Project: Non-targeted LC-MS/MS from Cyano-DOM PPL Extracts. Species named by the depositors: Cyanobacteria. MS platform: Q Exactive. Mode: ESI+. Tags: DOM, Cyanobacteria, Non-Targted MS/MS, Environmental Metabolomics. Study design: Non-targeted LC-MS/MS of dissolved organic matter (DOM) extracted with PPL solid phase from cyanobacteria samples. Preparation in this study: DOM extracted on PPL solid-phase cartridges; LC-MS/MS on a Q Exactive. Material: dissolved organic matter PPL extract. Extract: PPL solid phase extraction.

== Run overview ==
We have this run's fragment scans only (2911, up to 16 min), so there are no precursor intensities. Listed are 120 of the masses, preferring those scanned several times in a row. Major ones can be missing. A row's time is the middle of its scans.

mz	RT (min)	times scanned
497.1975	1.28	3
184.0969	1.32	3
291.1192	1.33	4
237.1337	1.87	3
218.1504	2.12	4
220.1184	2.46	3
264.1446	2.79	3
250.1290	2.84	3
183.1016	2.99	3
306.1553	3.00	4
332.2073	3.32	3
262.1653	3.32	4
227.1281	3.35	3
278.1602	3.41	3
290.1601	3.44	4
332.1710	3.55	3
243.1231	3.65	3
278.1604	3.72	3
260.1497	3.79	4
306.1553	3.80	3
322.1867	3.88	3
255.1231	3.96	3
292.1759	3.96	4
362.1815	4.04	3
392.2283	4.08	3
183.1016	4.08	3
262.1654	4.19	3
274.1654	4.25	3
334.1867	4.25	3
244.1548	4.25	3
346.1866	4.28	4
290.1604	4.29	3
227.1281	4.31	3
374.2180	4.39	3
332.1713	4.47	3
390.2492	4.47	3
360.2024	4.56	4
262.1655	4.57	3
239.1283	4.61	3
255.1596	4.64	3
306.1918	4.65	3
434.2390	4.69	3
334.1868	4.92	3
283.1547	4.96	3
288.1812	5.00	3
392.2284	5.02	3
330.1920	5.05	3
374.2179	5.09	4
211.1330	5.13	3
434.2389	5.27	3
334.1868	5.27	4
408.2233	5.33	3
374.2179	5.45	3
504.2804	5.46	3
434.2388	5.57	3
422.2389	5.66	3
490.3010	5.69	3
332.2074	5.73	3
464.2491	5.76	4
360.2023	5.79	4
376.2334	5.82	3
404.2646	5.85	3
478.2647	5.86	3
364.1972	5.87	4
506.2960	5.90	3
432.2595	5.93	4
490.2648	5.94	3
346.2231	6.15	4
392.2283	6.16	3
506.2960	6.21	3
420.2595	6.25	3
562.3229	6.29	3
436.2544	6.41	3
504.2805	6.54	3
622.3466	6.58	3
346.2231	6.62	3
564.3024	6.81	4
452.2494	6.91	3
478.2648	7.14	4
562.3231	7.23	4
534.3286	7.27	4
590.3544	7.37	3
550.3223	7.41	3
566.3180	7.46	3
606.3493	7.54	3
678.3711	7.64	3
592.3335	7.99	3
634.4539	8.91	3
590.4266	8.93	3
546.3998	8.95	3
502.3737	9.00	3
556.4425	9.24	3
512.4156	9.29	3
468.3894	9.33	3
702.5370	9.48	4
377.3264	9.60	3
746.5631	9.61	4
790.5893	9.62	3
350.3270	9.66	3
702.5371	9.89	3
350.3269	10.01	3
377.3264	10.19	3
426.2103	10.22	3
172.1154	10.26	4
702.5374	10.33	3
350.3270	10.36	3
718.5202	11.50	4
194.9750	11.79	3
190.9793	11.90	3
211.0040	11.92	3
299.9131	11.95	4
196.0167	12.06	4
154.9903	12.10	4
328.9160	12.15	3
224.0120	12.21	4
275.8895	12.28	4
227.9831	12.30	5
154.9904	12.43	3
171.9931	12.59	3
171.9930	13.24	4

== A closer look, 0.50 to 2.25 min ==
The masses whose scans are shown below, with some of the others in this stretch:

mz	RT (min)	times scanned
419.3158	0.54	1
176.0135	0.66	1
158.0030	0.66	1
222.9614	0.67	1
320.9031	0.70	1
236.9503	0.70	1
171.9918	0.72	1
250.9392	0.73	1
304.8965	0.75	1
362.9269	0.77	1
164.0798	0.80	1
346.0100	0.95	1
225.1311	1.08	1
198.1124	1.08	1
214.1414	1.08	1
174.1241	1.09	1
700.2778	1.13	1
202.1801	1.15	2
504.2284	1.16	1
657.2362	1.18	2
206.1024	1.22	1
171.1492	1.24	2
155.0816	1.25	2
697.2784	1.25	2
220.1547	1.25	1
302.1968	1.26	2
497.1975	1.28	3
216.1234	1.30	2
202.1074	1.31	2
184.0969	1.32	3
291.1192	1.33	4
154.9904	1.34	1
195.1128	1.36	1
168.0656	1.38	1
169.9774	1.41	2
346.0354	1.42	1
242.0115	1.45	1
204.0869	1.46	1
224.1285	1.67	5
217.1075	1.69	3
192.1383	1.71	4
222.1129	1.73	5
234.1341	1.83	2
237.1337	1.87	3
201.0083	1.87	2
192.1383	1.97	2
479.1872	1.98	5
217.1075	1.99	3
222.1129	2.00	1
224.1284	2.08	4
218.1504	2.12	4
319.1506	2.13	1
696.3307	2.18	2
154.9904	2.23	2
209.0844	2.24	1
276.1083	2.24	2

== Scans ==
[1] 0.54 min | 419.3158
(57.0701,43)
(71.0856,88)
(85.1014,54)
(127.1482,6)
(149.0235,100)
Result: Ion C26H43O4+, likely [M+H]+ of C26H42O4; structure open. (p = 0.98) Class: Benzene and substituted derivatives.

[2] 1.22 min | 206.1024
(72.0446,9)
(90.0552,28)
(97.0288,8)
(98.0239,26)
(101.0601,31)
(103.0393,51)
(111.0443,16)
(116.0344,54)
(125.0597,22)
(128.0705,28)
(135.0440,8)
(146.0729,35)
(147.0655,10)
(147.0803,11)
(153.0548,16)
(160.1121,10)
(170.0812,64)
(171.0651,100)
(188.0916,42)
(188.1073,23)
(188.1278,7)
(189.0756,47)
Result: Losses from the precursor: NH3 to 189.0756, H2O to 188.0916, H2O + NH3 to 171.0651, 2 H2O to 170.0812. Ion C8H16NO5+, likely [M+H]+ of C8H15NO5; structure open. (p = 0.83).
Possible structures for C8H15NO5 [M+H]+ (probability): CC1OC(CC(N)=O)C(O)C(O)C1O: 8% | 3-[(2,3-dihydroxy-3-methylbutanoyl)amino]propanoic acid, CC(C)(O)C(O)C(=O)NCCC(=O)O: 5% | other: 87%

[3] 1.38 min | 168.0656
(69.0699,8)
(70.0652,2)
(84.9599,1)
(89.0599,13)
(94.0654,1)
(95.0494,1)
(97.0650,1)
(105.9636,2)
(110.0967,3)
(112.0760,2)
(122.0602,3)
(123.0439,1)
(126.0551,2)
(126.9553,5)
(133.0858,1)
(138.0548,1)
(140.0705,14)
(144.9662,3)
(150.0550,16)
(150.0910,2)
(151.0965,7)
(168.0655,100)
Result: Composition C8H10NO3+; not identified further. (p = 1.00)

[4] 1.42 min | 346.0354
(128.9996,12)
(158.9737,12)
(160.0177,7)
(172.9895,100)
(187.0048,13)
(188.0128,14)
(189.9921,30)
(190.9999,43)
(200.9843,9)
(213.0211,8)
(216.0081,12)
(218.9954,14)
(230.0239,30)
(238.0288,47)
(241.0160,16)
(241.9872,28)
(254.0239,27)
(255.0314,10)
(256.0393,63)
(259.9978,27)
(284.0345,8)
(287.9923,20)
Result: Likely iron adduct ion: FeC12H18O8+. (p = 0.84)

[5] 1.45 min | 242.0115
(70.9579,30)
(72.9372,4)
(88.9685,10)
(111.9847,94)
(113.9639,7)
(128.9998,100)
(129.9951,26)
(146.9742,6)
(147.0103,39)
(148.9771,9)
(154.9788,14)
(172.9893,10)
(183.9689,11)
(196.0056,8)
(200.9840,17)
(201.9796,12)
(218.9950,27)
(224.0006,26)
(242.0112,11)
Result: Losses from the precursor: H2O to 224.0006. Tentative formulas, best first: C9H8NO5S+, score 0.86. If right, neutral C9H7NO5S, [M+H]+.

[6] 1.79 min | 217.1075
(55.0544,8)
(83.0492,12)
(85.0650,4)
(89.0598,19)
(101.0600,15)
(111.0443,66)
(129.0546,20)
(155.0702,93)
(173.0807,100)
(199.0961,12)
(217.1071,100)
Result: Composition C10H17O5+; not identified further. (p = 0.99)

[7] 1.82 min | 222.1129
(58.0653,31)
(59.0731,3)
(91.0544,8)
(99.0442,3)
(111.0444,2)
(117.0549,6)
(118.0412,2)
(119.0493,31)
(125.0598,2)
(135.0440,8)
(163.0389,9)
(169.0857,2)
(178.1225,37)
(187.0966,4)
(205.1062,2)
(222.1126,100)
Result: Composition C12H16NO3+; not identified further. (p = 1.00).
Possible structures for C12H16NO3 [M]+ (probability): C[N+](C)(C)CC(=O)c1ccc(C(=O)O)cc1 (in silico): 9% | C[N+](C)(C)C(C(=O)O)C(=O)c1ccccc1 (in silico): 7% | other: 84%

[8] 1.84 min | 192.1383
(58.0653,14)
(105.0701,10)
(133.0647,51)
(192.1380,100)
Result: Assigned product ions: 133.0647 C9H9O+, 105.0701 C8H9+, 58.0653 C3H8N+. Composition C12H18NO+; not identified further. (p = 0.91)

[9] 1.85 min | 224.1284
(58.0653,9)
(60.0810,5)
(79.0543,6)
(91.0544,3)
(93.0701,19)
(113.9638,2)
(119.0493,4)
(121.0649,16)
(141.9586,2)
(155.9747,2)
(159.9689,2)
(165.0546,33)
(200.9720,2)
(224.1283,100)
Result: Composition C12H18NO3+; not identified further. (p = 1.00)

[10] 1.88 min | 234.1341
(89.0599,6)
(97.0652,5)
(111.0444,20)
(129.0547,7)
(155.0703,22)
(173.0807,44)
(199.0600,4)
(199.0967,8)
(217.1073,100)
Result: Fragments: 217.1073 C10H17O5+, 199.0967 C10H15O4+, 173.0807 C8H13O4+, 155.0703 C8H11O3+, 129.0547 C6H9O3+, 111.0444 C6H7O2+. Composition C10H20NO5+; not identified further. (p = 1.00)

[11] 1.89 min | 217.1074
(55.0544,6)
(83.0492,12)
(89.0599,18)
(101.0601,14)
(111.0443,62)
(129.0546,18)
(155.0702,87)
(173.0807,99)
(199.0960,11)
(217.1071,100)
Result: Fragment formulas: 173.0807 C8H13O4+, 155.0702 C8H11O3+, 129.0546 C6H9O3+, 111.0443 C6H7O2+. Composition C10H17O5+; not identified further. (p = 0.99)

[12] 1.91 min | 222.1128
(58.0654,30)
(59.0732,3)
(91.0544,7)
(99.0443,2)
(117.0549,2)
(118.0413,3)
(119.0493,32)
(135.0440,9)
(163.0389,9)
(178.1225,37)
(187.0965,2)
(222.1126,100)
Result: Peaks explained: 178.1225 C11H16NO+, 163.0389 C9H7O3+, 135.0440 C8H7O2+, 119.0493 C8H7O+, 91.0544 C7H7+, 58.0654 C3H8N+. Composition C12H16NO3+; not identified further. (p = 1.00).
Possible structures for C12H16NO3 [M]+ (probability): C[N+](C)(C)CC(=O)c1ccc(C(=O)O)cc1 (in silico): 9% | C[N+](C)(C)C(C(=O)O)C(=O)c1ccccc1 (in silico): 7% | other: 84%

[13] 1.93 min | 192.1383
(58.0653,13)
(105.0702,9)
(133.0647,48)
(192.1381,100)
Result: Fragment formulas: 133.0647 C9H9O+, 105.0702 C8H9+, 58.0653 C3H8N+. Composition C12H18NO+; not identified further. (p = 0.91)

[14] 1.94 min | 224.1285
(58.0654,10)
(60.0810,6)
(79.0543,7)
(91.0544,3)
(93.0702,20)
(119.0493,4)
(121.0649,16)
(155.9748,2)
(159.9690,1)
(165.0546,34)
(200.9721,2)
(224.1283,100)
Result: Composition C12H18NO3+; not identified further. (p = 1.00).
Possible structures for C12H18NO3 [M]+ (probability): tyrosine betaine, C[N+](C)(C)C(Cc1ccc(O)cc1)C(=O)O: 10% | C[N+](C)(C)CC(OC(=O)O)c1ccccc1 (in silico): 5% | other: 85%

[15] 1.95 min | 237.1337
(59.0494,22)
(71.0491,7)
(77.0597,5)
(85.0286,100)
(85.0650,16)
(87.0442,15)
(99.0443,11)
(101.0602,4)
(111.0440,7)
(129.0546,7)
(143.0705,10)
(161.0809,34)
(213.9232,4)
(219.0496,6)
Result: Ion C10H21O6+, likely [M+H]+ of C10H20O6; structure open. (p = 0.98)

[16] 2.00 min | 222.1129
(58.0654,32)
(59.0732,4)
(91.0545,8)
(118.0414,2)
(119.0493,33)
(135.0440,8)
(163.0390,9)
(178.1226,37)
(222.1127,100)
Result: Composition C12H16NO3+; not identified further. (p = 1.00).
Possible structures for C12H16NO3 [M]+ (probability): C[N+](C)(C)CC(=O)c1ccc(C(=O)O)cc1 (in silico): 9% | C[N+](C)(C)C(C(=O)O)C(=O)c1ccccc1 (in silico): 7% | other: 84%

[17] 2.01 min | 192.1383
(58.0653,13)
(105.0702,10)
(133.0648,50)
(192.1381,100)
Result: Peaks explained: 133.0648 C9H9O+, 105.0702 C8H9+, 58.0653 C3H8N+. Composition C12H18NO+; not identified further. (p = 0.91)

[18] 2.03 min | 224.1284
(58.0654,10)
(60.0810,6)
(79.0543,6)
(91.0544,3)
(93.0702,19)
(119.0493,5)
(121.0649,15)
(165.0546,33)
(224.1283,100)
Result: Composition C12H18NO3+; not identified further. (p = 1.00).
Possible structures for C12H18NO3 [M]+ (probability): tyrosine betaine, C[N+](C)(C)C(Cc1ccc(O)cc1)C(=O)O: 10% | C[N+](C)(C)CC(OC(=O)O)c1ccccc1 (in silico): 5% | other: 85%

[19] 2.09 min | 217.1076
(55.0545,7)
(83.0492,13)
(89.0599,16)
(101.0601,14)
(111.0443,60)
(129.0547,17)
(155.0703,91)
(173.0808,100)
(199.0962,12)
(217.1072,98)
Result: Losses from the precursor: H2O to 199.0962. Tentatively Lactone G (AA-DEG), O=C1CCCCC(=O)OCCOCCO1 or a related isomer (C10H16O5, [M+H]+). (p = 0.62).
Possible structures for C10H16O5 [M+H]+ (probability): Lactone G (AA-DEG), O=C1CCCCC(=O)OCCOCCO1: 31% | other: 69%

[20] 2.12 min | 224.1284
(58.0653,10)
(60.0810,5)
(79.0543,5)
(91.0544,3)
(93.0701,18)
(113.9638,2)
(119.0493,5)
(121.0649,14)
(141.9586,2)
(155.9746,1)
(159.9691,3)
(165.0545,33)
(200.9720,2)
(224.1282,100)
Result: Composition C12H18NO3+; not identified further. (p = 1.00)

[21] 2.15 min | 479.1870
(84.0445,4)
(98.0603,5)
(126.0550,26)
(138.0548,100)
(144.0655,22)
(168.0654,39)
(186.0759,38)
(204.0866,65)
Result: Peaks explained: 204.0866 C8H14NO5+, 186.0759 C8H12NO4+, 168.0654 C8H10NO3+, 138.0548 C7H8NO2+. Likely (NAG)(NAM)-None, CC(=O)NC1C(OC2C(CO)OC(O)C(NC(C)=O)C2OC(C)C(=O)O)OC(CO)C(O)C1O or a close isomer (C19H32N2O13, [M+H-H2O]+). (p = 0.82). Class: Organooxygen compounds.
Possible structures (probability): (NAG)(NAM)-None, CC(=O)NC1C(OC2C(CO)OC(O)C(NC(C)=O)C2OC(C)C(=O)O)OC(CO)C(O)C1O as [M+H-H2O]+: 48% | (NAG)(anNAM)-None, CC(=O)NC1C(OC2C3COC(O3)C(NC(C)=O)C2OC(C)C(=O)O)OC(CO)C(O)C1O as [M+H]+: 7% | beta-MurNAc-(1->4)-GlcpNAc, CC(=O)NC1C(O)OC(CO)C(OC2OC(CO)C(O)C(OC(C)C(=O)O)C2NC(C)=O)C1O as [M+H-H2O]+: 7% | CC(=O)NC1C(OC(=O)C(C)OC2C(O)C(CO)OC(O)C2NC(C)=O)OC(CO)C(O)C1O as [M+H-H2O]+: 3% | other: 35%

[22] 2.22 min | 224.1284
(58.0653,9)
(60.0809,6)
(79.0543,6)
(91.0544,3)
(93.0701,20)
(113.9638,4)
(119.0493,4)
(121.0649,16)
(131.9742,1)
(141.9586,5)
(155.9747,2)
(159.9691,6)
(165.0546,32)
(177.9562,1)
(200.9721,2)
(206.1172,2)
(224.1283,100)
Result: Composition C12H18NO3+; not identified further. (p = 1.00)

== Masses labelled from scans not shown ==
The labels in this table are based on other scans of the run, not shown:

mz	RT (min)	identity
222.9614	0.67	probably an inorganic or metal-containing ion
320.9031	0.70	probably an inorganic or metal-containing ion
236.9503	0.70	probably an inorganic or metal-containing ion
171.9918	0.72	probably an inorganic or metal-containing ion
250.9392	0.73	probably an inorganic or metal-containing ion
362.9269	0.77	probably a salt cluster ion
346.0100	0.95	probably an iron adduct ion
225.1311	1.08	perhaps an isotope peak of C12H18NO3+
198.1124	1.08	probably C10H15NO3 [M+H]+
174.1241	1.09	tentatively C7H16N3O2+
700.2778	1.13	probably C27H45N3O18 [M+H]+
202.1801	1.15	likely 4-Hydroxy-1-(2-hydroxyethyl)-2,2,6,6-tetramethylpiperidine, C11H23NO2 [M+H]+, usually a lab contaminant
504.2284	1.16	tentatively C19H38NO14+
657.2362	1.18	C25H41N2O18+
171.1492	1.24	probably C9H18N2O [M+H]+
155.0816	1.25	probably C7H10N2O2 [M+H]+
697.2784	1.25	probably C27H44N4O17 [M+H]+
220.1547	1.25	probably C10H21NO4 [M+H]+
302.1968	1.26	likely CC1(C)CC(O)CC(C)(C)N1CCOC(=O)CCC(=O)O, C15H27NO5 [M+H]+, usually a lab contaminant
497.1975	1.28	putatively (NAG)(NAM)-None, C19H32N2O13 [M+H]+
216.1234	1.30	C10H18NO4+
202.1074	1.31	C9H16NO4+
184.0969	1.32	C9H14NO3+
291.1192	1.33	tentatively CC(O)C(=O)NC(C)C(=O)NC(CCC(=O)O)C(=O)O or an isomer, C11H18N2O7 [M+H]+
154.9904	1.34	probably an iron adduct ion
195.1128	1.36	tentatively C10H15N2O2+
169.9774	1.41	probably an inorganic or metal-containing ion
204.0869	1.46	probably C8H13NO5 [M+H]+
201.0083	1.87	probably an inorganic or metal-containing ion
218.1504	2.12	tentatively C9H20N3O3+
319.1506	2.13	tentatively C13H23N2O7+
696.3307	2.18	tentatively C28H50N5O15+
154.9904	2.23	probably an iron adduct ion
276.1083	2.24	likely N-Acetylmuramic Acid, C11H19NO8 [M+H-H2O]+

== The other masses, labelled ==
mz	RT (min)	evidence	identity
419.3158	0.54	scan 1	probably C26H42O4 [M+H]+
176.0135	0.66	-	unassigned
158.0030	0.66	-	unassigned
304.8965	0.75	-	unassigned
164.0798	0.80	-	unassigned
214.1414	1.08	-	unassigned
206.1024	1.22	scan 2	probably C8H15NO5 [M+H]+
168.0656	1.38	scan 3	C8H10NO3+
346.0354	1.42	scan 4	probably an iron adduct ion
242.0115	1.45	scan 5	unassigned
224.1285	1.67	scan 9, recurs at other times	C12H18NO3+ (perhaps background, or a peak's tail)
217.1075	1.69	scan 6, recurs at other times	C10H17O5+ (perhaps background, or a peak's tail)
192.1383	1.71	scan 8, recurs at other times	C12H18NO+ (perhaps background, or a peak's tail)
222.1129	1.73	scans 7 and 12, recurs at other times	C12H16NO3+ (perhaps background, or a peak's tail)
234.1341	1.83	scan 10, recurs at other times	C10H20NO5+ (perhaps background, or a peak's tail)
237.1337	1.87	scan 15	probably C10H20O6 [M+H]+
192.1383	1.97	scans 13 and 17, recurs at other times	C12H18NO+ (perhaps background, or a peak's tail)
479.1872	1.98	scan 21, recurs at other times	likely (NAG)(NAM)-None or an isomer, C19H32N2O13 [M+H-H2O]+ (perhaps background, or a peak's tail)
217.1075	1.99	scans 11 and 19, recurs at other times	tentatively Lactone G (AA-DEG) or an isomer, C10H16O5 [M+H]+, usually a lab contaminant (perhaps background, or a peak's tail)
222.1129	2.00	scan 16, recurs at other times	C12H16NO3+ (perhaps background, or a peak's tail)
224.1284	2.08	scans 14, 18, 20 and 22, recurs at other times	C12H18NO3+ (perhaps background, or a peak's tail)
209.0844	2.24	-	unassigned